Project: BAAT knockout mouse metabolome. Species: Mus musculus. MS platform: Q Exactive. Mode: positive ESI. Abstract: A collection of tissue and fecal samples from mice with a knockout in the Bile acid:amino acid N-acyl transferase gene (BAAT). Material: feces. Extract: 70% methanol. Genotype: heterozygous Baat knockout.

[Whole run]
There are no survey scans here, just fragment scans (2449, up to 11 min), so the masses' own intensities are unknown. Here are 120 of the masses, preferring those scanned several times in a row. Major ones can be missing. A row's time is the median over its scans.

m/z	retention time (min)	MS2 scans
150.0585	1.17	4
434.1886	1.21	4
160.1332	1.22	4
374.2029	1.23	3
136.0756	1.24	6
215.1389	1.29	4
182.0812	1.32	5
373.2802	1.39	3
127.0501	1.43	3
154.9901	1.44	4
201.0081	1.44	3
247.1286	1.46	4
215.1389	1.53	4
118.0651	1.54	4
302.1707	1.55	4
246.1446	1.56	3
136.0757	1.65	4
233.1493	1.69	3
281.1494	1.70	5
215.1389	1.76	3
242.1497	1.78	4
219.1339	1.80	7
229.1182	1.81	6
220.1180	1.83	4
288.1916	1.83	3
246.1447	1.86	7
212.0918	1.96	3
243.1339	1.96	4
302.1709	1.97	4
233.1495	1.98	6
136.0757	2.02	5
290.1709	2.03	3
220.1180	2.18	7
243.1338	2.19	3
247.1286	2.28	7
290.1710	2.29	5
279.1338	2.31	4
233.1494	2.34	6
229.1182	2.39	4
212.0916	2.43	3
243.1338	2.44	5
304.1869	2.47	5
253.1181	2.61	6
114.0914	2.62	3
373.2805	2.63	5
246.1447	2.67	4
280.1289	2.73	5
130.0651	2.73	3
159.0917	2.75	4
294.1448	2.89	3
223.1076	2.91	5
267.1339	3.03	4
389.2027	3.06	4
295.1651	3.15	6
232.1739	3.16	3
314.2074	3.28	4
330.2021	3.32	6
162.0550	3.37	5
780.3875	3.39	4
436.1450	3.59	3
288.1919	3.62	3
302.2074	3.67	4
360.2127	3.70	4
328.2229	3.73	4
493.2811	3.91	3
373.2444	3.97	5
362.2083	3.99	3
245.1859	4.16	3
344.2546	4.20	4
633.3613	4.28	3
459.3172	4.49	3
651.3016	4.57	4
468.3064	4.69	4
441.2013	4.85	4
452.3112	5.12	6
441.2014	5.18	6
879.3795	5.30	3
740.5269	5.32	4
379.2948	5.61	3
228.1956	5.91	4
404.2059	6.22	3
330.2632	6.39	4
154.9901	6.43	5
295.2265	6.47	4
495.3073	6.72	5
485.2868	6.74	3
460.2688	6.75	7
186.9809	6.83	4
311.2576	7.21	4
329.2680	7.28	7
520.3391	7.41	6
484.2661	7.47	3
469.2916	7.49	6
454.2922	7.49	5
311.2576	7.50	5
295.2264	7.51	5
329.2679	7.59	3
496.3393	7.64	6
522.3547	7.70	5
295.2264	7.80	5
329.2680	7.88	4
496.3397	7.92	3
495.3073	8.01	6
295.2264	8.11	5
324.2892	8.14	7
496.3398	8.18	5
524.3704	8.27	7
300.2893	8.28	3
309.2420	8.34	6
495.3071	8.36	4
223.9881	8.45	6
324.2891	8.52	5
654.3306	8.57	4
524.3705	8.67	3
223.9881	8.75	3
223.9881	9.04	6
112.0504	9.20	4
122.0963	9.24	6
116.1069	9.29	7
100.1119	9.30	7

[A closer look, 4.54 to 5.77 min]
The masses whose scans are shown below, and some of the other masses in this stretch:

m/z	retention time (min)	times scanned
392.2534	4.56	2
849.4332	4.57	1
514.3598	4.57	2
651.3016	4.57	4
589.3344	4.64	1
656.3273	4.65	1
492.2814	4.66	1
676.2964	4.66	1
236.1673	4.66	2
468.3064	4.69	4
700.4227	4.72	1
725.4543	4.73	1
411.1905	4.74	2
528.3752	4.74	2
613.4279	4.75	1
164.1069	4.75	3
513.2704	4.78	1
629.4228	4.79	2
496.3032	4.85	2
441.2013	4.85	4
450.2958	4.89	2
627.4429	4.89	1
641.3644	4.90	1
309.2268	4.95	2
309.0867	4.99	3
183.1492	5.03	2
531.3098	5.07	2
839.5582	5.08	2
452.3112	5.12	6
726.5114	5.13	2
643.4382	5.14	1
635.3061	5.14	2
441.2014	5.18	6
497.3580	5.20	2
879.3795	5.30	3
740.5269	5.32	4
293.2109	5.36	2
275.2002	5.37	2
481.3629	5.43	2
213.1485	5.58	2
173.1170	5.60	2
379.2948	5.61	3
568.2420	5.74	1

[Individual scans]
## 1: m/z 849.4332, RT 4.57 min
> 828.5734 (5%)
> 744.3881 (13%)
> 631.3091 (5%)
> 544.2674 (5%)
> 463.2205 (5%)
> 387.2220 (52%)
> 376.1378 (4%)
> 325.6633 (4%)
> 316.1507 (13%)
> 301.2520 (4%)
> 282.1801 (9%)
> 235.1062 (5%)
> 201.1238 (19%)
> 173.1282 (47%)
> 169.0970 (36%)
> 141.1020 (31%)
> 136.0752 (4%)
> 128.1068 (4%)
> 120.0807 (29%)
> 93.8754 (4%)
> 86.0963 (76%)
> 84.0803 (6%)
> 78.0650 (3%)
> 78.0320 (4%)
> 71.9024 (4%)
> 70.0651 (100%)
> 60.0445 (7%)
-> Ion C39H61N8O13+, likely [M+H]+ of C39H60N8O13; structure open. (p = 0.92). Likely class: Polypeptides.
Annotated peaks:
60.0445: C2H6NO+
70.0651: C4H8N+
84.0803: C5H10N+
86.0963: C5H12N+
120.0807: C8H10N+
128.1068: C7H14NO+
136.0752: C8H10NO+
141.1020: C7H13N2O+
169.0970: C8H13N2O2+
173.1282: C8H17N2O2+
201.1238: C9H17N2O3+
282.1801: C14H24N3O3+
301.2520: C21H33O+
376.1378: C19H22NO7+
387.2220: C16H35O10+
463.2205: C23H27N8O3+
744.3881: C33H56N6O13+•

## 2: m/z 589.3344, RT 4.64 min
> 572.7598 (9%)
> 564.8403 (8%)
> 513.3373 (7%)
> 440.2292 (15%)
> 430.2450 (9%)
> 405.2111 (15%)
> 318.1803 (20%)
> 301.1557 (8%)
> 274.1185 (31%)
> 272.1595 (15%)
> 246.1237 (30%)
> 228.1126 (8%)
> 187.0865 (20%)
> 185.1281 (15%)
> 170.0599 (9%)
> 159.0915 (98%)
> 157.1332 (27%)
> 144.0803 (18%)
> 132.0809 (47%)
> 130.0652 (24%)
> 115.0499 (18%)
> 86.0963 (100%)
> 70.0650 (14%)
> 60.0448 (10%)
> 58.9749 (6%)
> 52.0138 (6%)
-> Ion C29H45N6O7+, likely [M+H]+ of C29H44N6O7; structure open. (p = 0.98).
Annotated peaks:
60.0448: C2H6NO+
70.0650: C4H8N+
86.0963: C5H12N+
115.0499: C4H7N2O2+
130.0652: C9H8N+
132.0809: C9H10N+
144.0803: C10H10N+
157.1332: C8H17N2O+
159.0915: C10H11N2+
170.0599: C11H8NO+
185.1281: C9H17N2O2+
187.0865: C11H11N2O+
228.1126: C13H14N3O+
246.1237: C13H16N3O2+
272.1595: C12H22N3O4+
274.1185: C14H16N3O3+
318.1803: C17H24N3O3+
430.2450: C22H32N5O4+
440.2292: C23H30N5O4+

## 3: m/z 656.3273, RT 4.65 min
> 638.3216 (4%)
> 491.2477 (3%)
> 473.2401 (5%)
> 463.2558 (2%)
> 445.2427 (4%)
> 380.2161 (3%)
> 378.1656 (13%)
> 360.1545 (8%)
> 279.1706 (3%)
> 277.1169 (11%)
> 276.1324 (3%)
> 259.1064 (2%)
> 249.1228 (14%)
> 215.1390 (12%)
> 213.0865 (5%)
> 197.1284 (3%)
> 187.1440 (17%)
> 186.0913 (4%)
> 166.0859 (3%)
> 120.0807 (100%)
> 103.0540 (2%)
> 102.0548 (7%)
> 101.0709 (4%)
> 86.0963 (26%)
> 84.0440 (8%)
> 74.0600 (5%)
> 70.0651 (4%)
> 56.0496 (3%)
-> Ion C33H46N5O9+, likely [M+H]+ of C33H45N5O9; structure open. (p = 0.98).
Ranked candidates for C33H45N5O9 [M+H]+:
CCC(C)C(NC(=O)C(NC(=O)C(CCC(=O)O)NC(=O)C(N)Cc1ccccc1)C(C)O)C(=O)NC(Cc1ccccc1)C(=O)O (in silico): 0.07
CC(C)CC(NC(=O)C(NC(=O)C(CCC(=O)O)NC(=O)C(N)Cc1ccccc1)C(C)O)C(=O)NC(Cc1ccccc1)C(=O)O (in silico): 0.06
something else: 0.87
Annotated peaks:
70.0651: C4H8N+
74.0600: C3H8NO+
84.0440: C4H6NO+
86.0963: C5H12N+
101.0709: C4H9N2O+
102.0548: C4H8NO2+
120.0807: C8H10N+
187.1440: C9H19N2O2+
213.0865: C9H13N2O4+
215.1390: C10H19N2O3+
249.1228: C13H17N2O3+
277.1169: C12H15N5O3+•
360.1545: C18H22N3O5+
378.1656: C18H24N3O6+
473.2401: C24H33N4O6+

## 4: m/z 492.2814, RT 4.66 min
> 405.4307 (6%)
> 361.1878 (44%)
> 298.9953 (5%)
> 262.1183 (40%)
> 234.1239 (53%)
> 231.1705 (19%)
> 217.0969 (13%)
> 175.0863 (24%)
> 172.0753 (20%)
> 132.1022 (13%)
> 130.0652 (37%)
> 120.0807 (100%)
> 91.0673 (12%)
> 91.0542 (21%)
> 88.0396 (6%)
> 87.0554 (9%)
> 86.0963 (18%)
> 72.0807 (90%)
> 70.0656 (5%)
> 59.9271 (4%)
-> Ion C24H38N5O6+, likely [M+H]+ of C24H37N5O6; structure open. (p = 0.98).
Ranked candidates for C24H37N5O6 [M+H]+:
CC(C)CC(NC(=O)C(NC(=O)C(Cc1ccccc1)NC(=O)C(N)CC(N)=O)C(C)C)C(=O)O (in silico): 0.13
CCC(C)C(NC(=O)C(NC(=O)C(Cc1ccccc1)NC(=O)C(N)CC(N)=O)C(C)C)C(=O)O (in silico): 0.05
something else: 0.82
Annotated peaks:
70.0656: C4H8N+
72.0807: C4H10N+
86.0963: C5H12N+
87.0554: C3H7N2O+
88.0396: C3H6NO2+
91.0542: C7H7+
120.0807: C8H10N+
130.0652: C9H8N+
132.1022: C6H14NO2+
172.0753: C11H10NO+
175.0863: C10H11N2O+
217.0969: C12H13N2O2+
231.1705: C11H23N2O3+
234.1239: C12H16N3O2+
262.1183: C13H16N3O3+

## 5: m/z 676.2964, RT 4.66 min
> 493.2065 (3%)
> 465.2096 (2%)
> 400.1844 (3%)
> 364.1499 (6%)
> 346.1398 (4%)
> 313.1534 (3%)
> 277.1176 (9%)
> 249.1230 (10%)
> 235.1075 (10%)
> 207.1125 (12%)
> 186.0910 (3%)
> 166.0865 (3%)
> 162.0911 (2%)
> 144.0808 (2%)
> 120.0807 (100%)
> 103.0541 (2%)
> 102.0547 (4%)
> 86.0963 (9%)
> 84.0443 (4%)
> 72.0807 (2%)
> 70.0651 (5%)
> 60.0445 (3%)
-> Ion C35H42N5O9+, likely [M+H]+ of C35H41N5O9; structure open. (p = 0.99).
Ranked candidates for C35H41N5O9 [M+H]+:
NC(Cc1ccccc1)C(=O)NC(CCC(=O)O)C(=O)NC(CO)C(=O)NC(Cc1ccccc1)C(=O)NC(Cc1ccccc1)C(=O)O (in silico): 0.19
NC(CO)C(=O)NC(Cc1ccccc1)C(=O)NC(CCC(=O)O)C(=O)NC(Cc1ccccc1)C(=O)NC(Cc1ccccc1)C(=O)O (in silico): 0.03
something else: 0.78
Annotated peaks:
70.0651: C4H8N+
86.0963: C5H12N+
102.0547: C4H8NO2+
120.0807: C8H10N+
207.1125: C11H15N2O2+
235.1075: C12H15N2O3+
249.1230: C13H17N2O3+
277.1176: C14H17N2O4+
346.1398: C17H20N3O5+
364.1499: C17H22N3O6+

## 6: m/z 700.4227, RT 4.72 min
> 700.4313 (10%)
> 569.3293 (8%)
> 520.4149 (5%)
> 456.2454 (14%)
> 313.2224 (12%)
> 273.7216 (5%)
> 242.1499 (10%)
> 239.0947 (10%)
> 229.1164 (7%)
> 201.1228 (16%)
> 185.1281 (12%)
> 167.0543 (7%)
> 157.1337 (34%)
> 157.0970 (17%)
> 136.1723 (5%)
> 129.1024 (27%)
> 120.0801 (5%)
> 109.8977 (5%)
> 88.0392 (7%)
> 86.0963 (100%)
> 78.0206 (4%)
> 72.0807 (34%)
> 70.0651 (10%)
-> Tentative composition C32H58N7O10+. (p = 0.78).
Annotated peaks:
70.0651: C4H8N+
72.0807: C4H10N+
86.0963: C5H12N+
88.0392: C3H6NO2+
120.0801: C8H10N+
129.1024: C6H13N2O+
157.0970: C7H13N2O2+
157.1337: C8H17N2O+
167.0543: C5H11O6+
185.1281: C9H17N2O2+
201.1228: C9H17N2O3+
242.1499: C11H20N3O3+
313.2224: C15H29N4O3+
456.2454: C20H34N5O7+
700.4313: C32H58N7O10+ precursor

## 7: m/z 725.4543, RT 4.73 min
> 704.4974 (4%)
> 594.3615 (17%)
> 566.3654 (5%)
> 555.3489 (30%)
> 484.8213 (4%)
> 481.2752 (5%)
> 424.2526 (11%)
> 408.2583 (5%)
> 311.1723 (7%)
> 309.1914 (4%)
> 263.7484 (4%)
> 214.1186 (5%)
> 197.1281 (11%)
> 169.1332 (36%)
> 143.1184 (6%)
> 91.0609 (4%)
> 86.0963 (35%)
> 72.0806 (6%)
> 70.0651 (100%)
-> Ion C34H61N8O9+, likely [M+H]+ of C34H60N8O9; structure open. (p = 0.94).
Annotated peaks:
70.0651: C4H8N+
72.0806: C4H10N+
86.0963: C5H12N+
143.1184: C7H15N2O+
169.1332: C9H17N2O+
197.1281: C10H17N2O2+
214.1186: C9H16N3O3+
408.2583: C19H38NO8+
481.2752: C22H37N6O6+
555.3489: C26H47N6O7+
566.3654: C27H48N7O6+

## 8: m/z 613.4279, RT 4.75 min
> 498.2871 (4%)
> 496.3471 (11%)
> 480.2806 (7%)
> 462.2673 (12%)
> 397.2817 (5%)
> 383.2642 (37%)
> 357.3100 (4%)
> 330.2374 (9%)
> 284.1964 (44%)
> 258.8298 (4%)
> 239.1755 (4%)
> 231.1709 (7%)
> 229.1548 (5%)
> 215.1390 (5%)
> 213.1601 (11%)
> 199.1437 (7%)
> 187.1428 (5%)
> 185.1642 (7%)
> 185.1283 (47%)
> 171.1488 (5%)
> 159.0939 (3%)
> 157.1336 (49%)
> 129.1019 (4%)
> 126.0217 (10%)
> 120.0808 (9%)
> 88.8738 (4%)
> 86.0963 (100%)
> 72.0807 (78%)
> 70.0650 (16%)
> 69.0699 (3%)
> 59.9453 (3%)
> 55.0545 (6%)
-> Ion C30H57N6O7+, likely [M+H]+ of C30H56N6O7; structure open. (p = 0.98).
Annotated peaks:
55.0545: C4H7+
70.0650: C4H8N+
72.0807: C4H10N+
86.0963: C5H12N+
120.0808: C8H10N+
129.1019: C6H13N2O+
157.1336: C8H17N2O+
171.1488: C9H19N2O+
185.1283: C9H17N2O2+
185.1642: C10H21N2O+
199.1437: C10H19N2O2+
213.1601: C11H21N2O2+
215.1390: C10H19N2O3+
229.1548: C11H21N2O3+
231.1709: C11H23N2O3+
239.1755: C13H23N2O2+
284.1964: C14H26N3O3+
383.2642: C19H35N4O4+
496.3471: C25H46N5O5+

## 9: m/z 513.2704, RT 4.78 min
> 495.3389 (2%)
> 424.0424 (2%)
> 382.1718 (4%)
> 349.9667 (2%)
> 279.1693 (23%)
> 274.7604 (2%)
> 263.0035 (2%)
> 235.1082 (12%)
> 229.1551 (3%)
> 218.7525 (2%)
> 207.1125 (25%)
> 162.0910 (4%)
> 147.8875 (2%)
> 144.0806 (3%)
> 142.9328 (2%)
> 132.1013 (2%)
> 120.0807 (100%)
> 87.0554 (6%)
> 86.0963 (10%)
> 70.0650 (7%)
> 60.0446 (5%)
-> Ion C27H37N4O6+, likely [M+H]+ of C27H36N4O6; structure open. (p = 0.97). Likely class: Polypeptides.
Ranked candidates for C27H36N4O6 [M+H]+:
CC(C)CC(NC(=O)C(Cc1ccccc1)NC(=O)C(CO)NC(=O)C(N)Cc1ccccc1)C(=O)O (in silico): 0.07
CCC(C)C(NC(=O)C(Cc1ccccc1)NC(=O)C(CO)NC(=O)C(N)Cc1ccccc1)C(=O)O (in silico): 0.03
something else: 0.90
Annotated peaks:
60.0446: C2H6NO+
70.0650: C4H8N+
86.0963: C5H12N+
87.0554: C3H7N2O+
120.0807: C8H10N+
162.0910: C10H12NO+
207.1125: C11H15N2O2+
235.1082: C12H15N2O3+
279.1693: C15H23N2O3+

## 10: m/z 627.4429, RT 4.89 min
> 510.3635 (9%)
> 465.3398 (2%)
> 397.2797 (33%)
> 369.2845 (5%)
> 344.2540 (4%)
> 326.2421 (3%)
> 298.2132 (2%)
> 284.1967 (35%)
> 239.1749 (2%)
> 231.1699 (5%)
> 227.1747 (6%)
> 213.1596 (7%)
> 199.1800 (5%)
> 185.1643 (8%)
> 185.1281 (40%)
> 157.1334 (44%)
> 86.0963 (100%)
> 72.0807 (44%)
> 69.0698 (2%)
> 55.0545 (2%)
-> Ion C31H59N6O7+, likely [M+H]+ of C31H58N6O7; structure open. (p = 0.99).
Annotated peaks:
72.0807: C4H10N+
86.0963: C5H12N+
157.1334: C8H17N2O+
185.1281: C9H17N2O2+
185.1643: C10H21N2O+
199.1800: C11H23N2O+
213.1596: C11H21N2O2+
227.1747: C12H23N2O2+
231.1699: C11H23N2O3+
284.1967: C14H26N3O3+
344.2540: C17H34N3O4+
369.2845: C19H37N4O3+
397.2797: C20H37N4O4+
510.3635: C26H48N5O5+

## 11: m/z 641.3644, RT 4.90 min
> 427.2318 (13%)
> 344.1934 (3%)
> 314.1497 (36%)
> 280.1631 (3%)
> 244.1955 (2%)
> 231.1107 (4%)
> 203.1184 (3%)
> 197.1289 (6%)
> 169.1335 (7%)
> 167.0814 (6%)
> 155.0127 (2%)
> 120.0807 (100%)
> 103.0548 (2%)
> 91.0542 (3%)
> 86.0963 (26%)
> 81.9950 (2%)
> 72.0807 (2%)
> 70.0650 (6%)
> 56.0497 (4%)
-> Tentative composition C31H50N6NaO7+. This ion alone may not settle the call. (p = 0.71).
Annotated peaks:
70.0650: C4H8N+
86.0963: C5H12N+
120.0807: C8H10N+
167.0814: C8H11N2O2+
169.1335: C9H17N2O+
231.1107: C11H16N2NaO2+
314.1497: C17H20N3O3+
427.2318: C21H32N4NaO4+

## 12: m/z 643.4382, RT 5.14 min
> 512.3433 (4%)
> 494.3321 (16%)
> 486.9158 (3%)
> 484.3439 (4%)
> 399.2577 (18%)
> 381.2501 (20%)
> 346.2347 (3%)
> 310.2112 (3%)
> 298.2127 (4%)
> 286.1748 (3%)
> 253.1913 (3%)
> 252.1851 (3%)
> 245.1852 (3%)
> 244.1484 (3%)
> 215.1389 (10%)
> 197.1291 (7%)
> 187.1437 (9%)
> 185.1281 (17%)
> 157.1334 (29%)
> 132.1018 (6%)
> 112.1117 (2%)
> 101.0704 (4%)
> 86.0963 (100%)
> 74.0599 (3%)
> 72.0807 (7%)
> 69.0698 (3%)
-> Ion C31H59N6O8+, likely [M+H]+ of C31H58N6O8; structure open. (p = 0.98).
Annotated peaks:
72.0807: C4H10N+
86.0963: C5H12N+
101.0704: C4H9N2O+
132.1018: C6H14NO2+
157.1334: C8H17N2O+
185.1281: C9H17N2O2+
187.1437: C9H19N2O2+
197.1291: C10H17N2O2+
215.1389: C10H19N2O3+
298.2127: C15H28N3O3+
381.2501: C19H33N4O4+
494.3321: C25H44N5O5+

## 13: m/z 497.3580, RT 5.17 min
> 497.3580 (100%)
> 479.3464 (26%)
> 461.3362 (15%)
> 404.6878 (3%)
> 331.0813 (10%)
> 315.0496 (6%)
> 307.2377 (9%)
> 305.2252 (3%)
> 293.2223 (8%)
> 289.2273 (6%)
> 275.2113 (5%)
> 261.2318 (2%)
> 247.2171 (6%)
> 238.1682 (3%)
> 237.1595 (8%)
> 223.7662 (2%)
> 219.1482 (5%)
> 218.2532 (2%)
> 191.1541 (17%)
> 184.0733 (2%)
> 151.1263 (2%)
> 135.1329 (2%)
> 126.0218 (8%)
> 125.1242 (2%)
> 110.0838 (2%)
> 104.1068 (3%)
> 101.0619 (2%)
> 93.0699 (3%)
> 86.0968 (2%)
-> Tentative composition C27H49N2O6+. (p = 0.54).
Annotated peaks:
86.0968: C5H12N+
93.0699: C7H9+
104.1068: C5H14NO+
191.1541: C12H19N2+
219.1482: C13H19N2O+
237.1595: C13H21N2O2+
238.1682: C13H22N2O2+•
247.2171: C16H27N2+
261.2318: C17H29N2+
275.2113: C17H27N2O+
289.2273: C18H29N2O+
293.2223: C17H29N2O2+
307.2377: C18H31N2O2+
461.3362: C27H45N2O4+ loss of 2 H2O
479.3464: C27H47N2O5+ loss of H2O
497.3580: C27H49N2O6+ precursor

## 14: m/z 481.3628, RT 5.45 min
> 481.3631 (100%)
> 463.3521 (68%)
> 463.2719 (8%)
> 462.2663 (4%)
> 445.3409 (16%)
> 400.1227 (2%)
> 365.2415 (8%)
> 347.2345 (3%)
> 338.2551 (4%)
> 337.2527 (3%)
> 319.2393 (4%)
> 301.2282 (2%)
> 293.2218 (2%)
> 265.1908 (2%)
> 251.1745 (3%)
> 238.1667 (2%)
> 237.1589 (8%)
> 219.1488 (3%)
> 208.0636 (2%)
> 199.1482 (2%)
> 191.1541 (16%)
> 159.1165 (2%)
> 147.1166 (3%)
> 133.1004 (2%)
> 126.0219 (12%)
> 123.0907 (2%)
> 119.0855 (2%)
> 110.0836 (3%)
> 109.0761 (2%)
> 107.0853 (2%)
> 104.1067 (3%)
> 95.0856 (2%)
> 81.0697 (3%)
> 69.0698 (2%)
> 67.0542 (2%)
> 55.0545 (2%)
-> Ion formula C27H49N2O5+; adduct and structure open. (p = 0.94).
Annotated peaks:
104.1067: C5H14NO+
191.1541: C12H19N2+
219.1488: C13H19N2O+
237.1589: C13H21N2O2+
337.2527: C24H33O+
445.3409: C27H45N2O3+ loss of 2 H2O
463.3521: C27H47N2O4+ loss of H2O
481.3631: C27H49N2O5+ precursor

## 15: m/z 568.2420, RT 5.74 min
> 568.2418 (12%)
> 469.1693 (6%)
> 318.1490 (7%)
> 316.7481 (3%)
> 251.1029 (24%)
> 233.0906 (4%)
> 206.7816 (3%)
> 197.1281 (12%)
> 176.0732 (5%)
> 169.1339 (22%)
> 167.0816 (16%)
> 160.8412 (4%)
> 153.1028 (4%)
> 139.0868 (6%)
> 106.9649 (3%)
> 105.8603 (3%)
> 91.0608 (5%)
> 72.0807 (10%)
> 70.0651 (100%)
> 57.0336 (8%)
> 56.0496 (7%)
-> Low-mass fragments fit 169.1339 C9H17N2O+, 167.0816 C8H11N2O2+, 139.0868 C7H11N2O+, 72.0807 C4H10N+, 70.0651 C4H8N+, 57.0336 C3H5O+, 56.0496 C3H6N+. Often a marker: 70.0651 (proline immonium); isomers are possible.

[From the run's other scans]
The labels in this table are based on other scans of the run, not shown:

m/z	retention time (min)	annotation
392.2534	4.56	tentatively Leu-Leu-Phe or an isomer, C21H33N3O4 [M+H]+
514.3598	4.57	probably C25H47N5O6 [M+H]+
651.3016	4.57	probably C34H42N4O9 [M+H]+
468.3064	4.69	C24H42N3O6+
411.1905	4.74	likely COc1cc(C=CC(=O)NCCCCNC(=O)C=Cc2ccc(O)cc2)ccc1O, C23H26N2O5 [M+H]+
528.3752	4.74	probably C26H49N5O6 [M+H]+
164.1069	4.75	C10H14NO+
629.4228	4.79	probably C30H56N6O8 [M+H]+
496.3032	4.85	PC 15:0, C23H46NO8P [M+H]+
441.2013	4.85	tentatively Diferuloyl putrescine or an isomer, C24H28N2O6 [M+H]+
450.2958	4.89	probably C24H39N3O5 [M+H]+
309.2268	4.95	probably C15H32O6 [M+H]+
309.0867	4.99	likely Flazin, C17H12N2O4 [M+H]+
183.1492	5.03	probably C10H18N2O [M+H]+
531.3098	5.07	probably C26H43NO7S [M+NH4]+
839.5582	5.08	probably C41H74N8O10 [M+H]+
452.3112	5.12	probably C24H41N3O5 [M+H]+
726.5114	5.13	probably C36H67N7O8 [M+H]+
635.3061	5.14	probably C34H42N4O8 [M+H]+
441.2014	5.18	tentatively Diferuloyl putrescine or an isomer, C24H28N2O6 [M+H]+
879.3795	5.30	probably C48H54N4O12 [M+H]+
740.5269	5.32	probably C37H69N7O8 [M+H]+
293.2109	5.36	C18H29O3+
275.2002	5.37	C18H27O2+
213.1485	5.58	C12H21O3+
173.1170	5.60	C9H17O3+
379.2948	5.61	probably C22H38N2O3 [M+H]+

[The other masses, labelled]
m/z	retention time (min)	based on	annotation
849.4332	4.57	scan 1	probably C39H60N8O13 [M+H]+
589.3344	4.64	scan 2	probably C29H44N6O7 [M+H]+
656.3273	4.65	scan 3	probably C33H45N5O9 [M+H]+
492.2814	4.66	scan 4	probably C24H37N5O6 [M+H]+
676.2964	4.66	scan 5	probably C35H41N5O9 [M+H]+
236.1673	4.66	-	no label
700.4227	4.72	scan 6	tentatively C32H58N7O10+
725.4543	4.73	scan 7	probably C34H60N8O9 [M+H]+
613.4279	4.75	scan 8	probably C30H56N6O7 [M+H]+
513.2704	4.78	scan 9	probably C27H36N4O6 [M+H]+
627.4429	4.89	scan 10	probably C31H58N6O7 [M+H]+
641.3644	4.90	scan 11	tentatively C31H50N6NaO7+
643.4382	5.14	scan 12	probably C31H58N6O8 [M+H]+
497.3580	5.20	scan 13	tentatively C27H49N2O6+
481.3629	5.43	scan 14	C27H49N2O5+
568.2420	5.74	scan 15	no label